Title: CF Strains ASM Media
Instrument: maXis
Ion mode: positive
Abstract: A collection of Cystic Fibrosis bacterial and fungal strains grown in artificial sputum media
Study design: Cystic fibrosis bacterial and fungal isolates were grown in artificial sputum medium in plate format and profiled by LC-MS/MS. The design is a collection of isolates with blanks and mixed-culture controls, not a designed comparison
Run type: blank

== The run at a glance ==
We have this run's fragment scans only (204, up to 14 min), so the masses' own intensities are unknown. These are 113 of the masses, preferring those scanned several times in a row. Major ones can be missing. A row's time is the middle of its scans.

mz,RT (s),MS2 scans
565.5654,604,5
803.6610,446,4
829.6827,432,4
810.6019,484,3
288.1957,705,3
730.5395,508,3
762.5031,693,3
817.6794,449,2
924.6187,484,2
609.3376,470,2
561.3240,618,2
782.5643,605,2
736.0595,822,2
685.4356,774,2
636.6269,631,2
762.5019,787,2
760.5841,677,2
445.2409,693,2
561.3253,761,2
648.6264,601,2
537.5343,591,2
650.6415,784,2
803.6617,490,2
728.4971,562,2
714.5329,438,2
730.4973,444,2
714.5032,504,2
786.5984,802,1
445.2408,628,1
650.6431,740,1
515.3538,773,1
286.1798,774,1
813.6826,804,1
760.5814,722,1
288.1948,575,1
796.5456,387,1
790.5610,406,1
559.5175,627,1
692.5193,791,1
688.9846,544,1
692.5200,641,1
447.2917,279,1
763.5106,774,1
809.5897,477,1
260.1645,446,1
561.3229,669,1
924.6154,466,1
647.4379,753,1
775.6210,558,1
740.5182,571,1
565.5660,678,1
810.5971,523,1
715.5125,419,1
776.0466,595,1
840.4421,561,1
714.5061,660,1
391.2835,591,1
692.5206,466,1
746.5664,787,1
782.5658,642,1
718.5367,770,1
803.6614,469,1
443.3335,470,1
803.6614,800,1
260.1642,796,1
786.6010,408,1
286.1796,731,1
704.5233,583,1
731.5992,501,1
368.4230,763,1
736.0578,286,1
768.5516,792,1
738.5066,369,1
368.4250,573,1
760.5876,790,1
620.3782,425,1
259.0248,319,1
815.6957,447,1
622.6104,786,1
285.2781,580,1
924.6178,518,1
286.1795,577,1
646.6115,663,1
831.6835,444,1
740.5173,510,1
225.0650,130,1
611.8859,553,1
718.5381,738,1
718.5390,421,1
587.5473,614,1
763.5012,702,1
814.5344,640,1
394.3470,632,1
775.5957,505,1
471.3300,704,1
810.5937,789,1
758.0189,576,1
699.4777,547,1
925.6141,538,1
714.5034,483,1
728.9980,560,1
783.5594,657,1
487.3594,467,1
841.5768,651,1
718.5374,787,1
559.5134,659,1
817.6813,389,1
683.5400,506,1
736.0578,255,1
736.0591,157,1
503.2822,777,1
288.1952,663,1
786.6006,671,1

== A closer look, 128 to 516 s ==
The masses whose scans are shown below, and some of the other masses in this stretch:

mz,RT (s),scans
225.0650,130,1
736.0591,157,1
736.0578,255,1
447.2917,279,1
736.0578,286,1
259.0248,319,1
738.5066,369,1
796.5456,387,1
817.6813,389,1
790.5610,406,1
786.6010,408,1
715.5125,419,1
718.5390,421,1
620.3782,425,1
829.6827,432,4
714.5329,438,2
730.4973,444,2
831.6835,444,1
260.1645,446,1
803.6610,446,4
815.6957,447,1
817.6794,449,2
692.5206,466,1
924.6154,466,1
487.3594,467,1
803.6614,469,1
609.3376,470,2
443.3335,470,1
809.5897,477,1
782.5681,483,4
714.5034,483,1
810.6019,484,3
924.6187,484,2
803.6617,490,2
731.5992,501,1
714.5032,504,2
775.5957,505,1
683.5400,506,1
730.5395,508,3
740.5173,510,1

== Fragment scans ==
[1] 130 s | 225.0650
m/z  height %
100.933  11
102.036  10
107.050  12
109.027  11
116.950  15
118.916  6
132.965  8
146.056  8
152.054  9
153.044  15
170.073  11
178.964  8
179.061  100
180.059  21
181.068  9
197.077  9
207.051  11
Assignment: Tentatively phenazine-1-carboxylic acid, O=C(O)c1cccc2nc3ccccc3nc12 (C13H8N2O2, [M+H]+).
Peak formulas, by exact mass:
  109.027 C6H5O2+
  179.061 C12H7N2+
Possible structures for C13H8N2O2 [M+H]+ (probability):
  phenazine-1-carboxylic acid, O=C(O)c1cccc2nc3ccccc3nc12 (0.69)
  phenazine-2-carboxylic acid, O=C(O)c1ccc2nc3ccccc3nc2c1 (0.04)
  benzo[c]cinnoline-4-carboxylic acid, O=C(O)c1cccc2c1nnc1ccccc12 (0.03)
  something else (0.24)

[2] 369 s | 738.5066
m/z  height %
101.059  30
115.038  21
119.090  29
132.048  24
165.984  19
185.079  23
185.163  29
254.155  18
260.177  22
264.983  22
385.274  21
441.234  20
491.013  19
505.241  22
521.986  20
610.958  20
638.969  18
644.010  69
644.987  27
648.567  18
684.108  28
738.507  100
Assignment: Tentative composition C41H73NO8P+. This scan alone may not settle the call.

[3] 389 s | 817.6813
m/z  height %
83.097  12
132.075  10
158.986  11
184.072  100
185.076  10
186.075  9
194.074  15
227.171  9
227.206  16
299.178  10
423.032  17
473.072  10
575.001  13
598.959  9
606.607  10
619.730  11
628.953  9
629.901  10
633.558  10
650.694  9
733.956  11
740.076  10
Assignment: Tentatively the lipid PC O-38:2 (C46H90NO7P, [M+NH4]+).
Peak formulas, by exact mass:
  633.558 C37H78O5P+

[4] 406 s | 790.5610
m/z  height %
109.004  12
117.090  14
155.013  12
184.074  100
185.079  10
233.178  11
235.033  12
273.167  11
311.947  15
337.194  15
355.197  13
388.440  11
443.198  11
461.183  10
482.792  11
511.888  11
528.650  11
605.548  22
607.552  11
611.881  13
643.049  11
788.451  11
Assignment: Tentative composition C42H81NO10P+. Likely class: Glycerophospholipids.
Peak formulas, by exact mass:
  109.004 C2H6O3P+
  605.548 C39H73O4+

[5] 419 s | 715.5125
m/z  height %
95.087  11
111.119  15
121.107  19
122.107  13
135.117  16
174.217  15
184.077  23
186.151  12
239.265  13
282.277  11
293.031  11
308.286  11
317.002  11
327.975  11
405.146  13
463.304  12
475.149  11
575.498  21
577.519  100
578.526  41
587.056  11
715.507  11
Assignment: Low-mass fragments fit 135.117 C10H15+, 95.087 C7H11+.

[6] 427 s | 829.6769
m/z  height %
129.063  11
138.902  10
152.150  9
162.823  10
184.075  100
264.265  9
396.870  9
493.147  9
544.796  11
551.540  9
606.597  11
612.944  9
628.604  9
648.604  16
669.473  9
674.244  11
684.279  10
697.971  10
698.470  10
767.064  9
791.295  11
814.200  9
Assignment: Tentatively the lipid SM 42:2;O3 (C47H93N2O7P, [M+H]+).
Peak formulas, by exact mass:
  628.604 C42H78NO2+

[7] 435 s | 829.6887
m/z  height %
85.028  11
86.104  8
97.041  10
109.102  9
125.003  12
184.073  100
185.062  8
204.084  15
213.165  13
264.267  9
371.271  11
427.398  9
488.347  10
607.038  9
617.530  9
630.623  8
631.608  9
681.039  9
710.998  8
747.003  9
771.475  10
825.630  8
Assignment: Low-mass fragments fit 109.102 C8H13+, 97.041 C4H5N2O+, 85.028 C4H5O2+.

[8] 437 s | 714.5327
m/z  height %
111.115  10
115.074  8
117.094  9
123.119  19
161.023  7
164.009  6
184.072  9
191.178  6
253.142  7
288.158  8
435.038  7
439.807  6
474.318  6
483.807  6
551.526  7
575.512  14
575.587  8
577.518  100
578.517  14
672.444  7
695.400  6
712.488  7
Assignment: Tentative formulas, best first: C43H72NO7+ 0.17.

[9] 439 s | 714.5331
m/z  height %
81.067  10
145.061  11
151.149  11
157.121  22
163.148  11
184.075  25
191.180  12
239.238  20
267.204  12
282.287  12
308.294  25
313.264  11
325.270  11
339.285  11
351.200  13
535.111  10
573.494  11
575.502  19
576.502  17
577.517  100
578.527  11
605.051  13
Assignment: Low-mass fragments fit 163.148 C12H19+, 151.149 C11H19+.

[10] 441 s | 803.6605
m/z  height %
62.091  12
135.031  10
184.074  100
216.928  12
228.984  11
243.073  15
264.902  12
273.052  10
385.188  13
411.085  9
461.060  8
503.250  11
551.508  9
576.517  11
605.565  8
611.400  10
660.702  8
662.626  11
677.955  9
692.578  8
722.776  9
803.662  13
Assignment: Tentatively the lipid SM 40:1;O3 (C45H91N2O7P, [M+H]+).
Peak formulas, by exact mass:
  243.073 C6H16N2O6P+
  662.626 C39H85NO4P+
  803.662 precursor

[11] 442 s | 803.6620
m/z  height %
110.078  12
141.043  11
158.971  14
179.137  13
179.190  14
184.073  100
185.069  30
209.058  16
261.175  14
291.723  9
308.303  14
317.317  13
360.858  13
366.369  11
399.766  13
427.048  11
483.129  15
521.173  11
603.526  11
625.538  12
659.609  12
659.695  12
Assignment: Tentative composition C45H92N2O7P+.
Peak formulas, by exact mass:
  141.043 C2H10N2O3P+
  185.069 C4H14N2O4P+
  209.058 C7H14O5P+
  317.317 C18H41N2O2+

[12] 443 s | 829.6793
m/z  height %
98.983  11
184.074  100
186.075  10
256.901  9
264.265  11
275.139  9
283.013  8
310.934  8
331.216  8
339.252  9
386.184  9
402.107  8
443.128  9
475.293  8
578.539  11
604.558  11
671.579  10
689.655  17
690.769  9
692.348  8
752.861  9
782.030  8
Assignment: Tentative composition C47H94N2O7P+.
Peak formulas, by exact mass:
  98.983 H4O4P+
  339.252 C20H35O4+
  475.293 C23H44N2O6P+

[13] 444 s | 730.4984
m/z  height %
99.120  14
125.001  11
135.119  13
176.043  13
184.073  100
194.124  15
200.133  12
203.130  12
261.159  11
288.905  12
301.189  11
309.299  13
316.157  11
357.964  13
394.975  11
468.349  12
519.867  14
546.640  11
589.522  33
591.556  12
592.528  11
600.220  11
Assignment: Tentatively the lipid PS 33:1 (C39H74NO10P, [M+H-H2O]+). This scan alone may not settle the call.
Peak formulas, by exact mass:
  125.001 C2H6O4P+
  316.157 C18H22NO4+
  589.522 C38H69O4+
  592.528 C37H70NO4+

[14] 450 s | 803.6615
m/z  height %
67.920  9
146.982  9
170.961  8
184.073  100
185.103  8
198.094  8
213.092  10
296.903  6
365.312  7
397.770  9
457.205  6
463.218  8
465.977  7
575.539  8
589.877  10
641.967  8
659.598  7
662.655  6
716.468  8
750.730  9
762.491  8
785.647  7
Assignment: Tentatively the lipid SM 40:0;O4 (C45H93N2O8P, [M+H-H2O]+).
Peak formulas, by exact mass:
  213.092 C14H13O2+
  785.647 C45H90N2O6P+

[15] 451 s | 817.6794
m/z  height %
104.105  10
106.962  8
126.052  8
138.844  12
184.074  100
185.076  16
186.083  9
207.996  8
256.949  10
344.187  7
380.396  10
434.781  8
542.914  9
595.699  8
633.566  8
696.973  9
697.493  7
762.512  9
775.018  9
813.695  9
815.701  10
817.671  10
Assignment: Likely the lipid PC O-38:2 (C46H90NO7P, [M+NH4]+).

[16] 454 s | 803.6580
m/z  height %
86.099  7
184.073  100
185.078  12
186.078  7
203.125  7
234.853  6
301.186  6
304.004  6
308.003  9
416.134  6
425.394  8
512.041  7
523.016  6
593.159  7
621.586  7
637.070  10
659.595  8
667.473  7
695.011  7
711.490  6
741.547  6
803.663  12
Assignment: Tentative composition C45H92N2O7P+. This scan alone may not settle the call.

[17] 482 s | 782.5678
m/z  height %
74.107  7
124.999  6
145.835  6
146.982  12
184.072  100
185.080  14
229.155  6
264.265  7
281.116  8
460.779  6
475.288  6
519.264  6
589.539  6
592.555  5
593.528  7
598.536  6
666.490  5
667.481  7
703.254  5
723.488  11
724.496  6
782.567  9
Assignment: Likely formula C44H80NO8P ([M+H]+, ion C44H81NO8P+). Likely class: Glycerophospholipids.
Peak formulas, by exact mass:
  124.999 C2H6O4P+
  185.080 C9H13O4+
  724.496 C40H71NO8P+
  782.567 precursor

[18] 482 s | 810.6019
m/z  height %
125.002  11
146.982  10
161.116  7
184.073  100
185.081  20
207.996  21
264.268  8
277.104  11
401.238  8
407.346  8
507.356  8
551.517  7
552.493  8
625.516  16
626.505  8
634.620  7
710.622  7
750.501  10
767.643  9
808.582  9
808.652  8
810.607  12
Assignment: Likely formula C46H84NO8P ([M+H]+, ion C46H85NO8P+). Likely class: Glycerophospholipids.
Peak formulas, by exact mass:
  185.081 C9H13O4+
  264.268 C18H34N+
  277.104 C8H22O8P+
  551.517 C39H67O+
  710.622 C43H85NO4P+
  810.607 precursor

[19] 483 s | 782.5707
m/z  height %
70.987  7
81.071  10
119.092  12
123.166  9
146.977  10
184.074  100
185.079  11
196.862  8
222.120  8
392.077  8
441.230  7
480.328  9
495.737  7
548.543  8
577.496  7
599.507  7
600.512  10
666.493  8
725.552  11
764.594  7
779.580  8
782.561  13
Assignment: Likely the lipid PC 36:4 (C44H80NO8P, [M+H]+).
Peak formulas, by exact mass:
  81.071 C6H9+
  548.543 C36H70NO2+
  577.496 C33H70O5P+
  725.552 C42H78O7P+
  782.561 precursor

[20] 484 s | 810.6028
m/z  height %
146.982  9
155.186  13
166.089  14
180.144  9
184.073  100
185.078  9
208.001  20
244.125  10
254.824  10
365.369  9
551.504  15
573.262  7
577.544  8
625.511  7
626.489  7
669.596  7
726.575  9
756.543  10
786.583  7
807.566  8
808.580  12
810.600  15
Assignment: Likely the lipid PC 38:4 (C46H84NO8P, [M+H]+).
Peak formulas, by exact mass:
  551.504 C35H67O4+
  626.489 C36H69NO5P+
  669.596 C41H82O4P+
  726.575 C42H81NO6P+
  810.600 precursor

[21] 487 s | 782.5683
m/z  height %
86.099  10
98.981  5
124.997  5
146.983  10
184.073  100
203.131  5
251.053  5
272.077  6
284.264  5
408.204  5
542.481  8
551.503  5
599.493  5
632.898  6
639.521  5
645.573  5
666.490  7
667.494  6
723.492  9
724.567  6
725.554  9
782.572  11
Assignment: Likely the lipid PC 36:4 (C44H80NO8P, [M+H]+).
Peak formulas, by exact mass:
  146.983 C4H4O4P+
  551.503 C35H67O4+
  723.492 C41H72O8P+
  725.554 C42H78O7P+
  782.572 precursor

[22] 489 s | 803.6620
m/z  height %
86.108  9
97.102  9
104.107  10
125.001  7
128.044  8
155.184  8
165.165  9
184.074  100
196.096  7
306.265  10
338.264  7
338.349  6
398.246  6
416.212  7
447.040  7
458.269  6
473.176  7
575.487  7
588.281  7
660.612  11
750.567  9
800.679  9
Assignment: Tentatively the lipid SM 40:1;O3 (C45H91N2O7P, [M+H]+).
Peak formulas, by exact mass:
  97.102 C7H13+
  104.107 C5H14NO+
  196.096 C10H14NO3+
  306.265 C16H36NO4+

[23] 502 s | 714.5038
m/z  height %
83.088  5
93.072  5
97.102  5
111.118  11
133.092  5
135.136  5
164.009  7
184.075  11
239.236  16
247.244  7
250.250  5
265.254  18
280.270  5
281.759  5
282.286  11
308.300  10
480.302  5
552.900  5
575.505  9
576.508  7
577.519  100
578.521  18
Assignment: Tentative composition C39H73NO8P+.
Peak formulas, by exact mass:
  97.102 C7H13+
  111.118 C8H15+
  239.236 C16H31O+
  247.244 C18H31+
  265.254 C18H33O+
  575.505 C37H67O4+
  577.519 C37H69O4+

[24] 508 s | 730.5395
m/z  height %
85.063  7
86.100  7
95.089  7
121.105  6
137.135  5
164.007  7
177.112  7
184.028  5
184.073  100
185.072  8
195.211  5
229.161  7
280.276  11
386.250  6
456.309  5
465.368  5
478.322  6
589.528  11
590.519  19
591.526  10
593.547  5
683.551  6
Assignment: Composition C40H77NO8P+; not identified further. Likely class: Glycerophospholipids.
Peak formulas, by exact mass:
  195.211 C14H27+
  386.250 C27H32NO+
  456.309 C21H47NO7P+
  465.368 C25H54O5P+

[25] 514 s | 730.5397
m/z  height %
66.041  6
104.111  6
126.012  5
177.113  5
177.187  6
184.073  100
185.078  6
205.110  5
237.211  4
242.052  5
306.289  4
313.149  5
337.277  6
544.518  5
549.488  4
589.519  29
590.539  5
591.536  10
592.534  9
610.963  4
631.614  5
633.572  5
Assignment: Composition C40H77NO8P+; not identified further. Likely class: Glycerophospholipids.
Peak formulas, by exact mass:
  549.488 C35H65O4+
  589.519 C38H69O4+
  591.536 C38H71O4+

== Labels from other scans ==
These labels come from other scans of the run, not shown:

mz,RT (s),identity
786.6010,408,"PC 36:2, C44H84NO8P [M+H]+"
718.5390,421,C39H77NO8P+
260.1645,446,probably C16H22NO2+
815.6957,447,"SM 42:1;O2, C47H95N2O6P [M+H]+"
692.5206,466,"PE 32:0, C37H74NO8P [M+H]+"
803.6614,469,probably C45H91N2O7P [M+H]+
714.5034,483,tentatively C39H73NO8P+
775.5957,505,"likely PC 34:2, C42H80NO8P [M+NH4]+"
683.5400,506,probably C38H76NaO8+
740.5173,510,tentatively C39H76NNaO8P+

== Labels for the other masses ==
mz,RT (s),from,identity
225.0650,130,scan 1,"tentatively phenazine-1-carboxylic acid, C13H8N2O2 [M+H]+"
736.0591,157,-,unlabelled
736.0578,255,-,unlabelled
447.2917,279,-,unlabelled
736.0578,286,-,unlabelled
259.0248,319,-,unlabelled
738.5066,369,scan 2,tentatively C41H73NO8P+
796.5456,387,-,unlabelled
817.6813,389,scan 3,"tentatively PC O-38:2, C46H90NO7P [M+NH4]+"
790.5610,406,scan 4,tentatively C42H81NO10P+
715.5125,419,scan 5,unlabelled
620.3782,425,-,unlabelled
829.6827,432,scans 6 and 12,"tentatively SM 42:2;O3, C47H93N2O7P [M+H]+"
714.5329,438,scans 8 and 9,unlabelled
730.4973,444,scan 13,"tentatively PS 33:1, C39H74NO10P [M+H-H2O]+"
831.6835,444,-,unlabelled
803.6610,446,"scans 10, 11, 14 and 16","tentatively SM 40:1;O3, C45H91N2O7P [M+H]+"
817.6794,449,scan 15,"likely PC O-38:2, C46H90NO7P [M+NH4]+"
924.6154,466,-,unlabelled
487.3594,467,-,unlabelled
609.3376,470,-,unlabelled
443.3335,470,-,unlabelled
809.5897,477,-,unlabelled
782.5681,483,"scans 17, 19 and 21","likely PC 36:4, C44H80NO8P [M+H]+"
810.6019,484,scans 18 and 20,"likely PC 38:4, C46H84NO8P [M+H]+"
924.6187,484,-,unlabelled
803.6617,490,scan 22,"tentatively SM 40:1;O3, C45H91N2O7P [M+H]+"
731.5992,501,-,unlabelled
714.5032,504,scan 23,tentatively C39H73NO8P+
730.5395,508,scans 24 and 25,C40H77NO8P+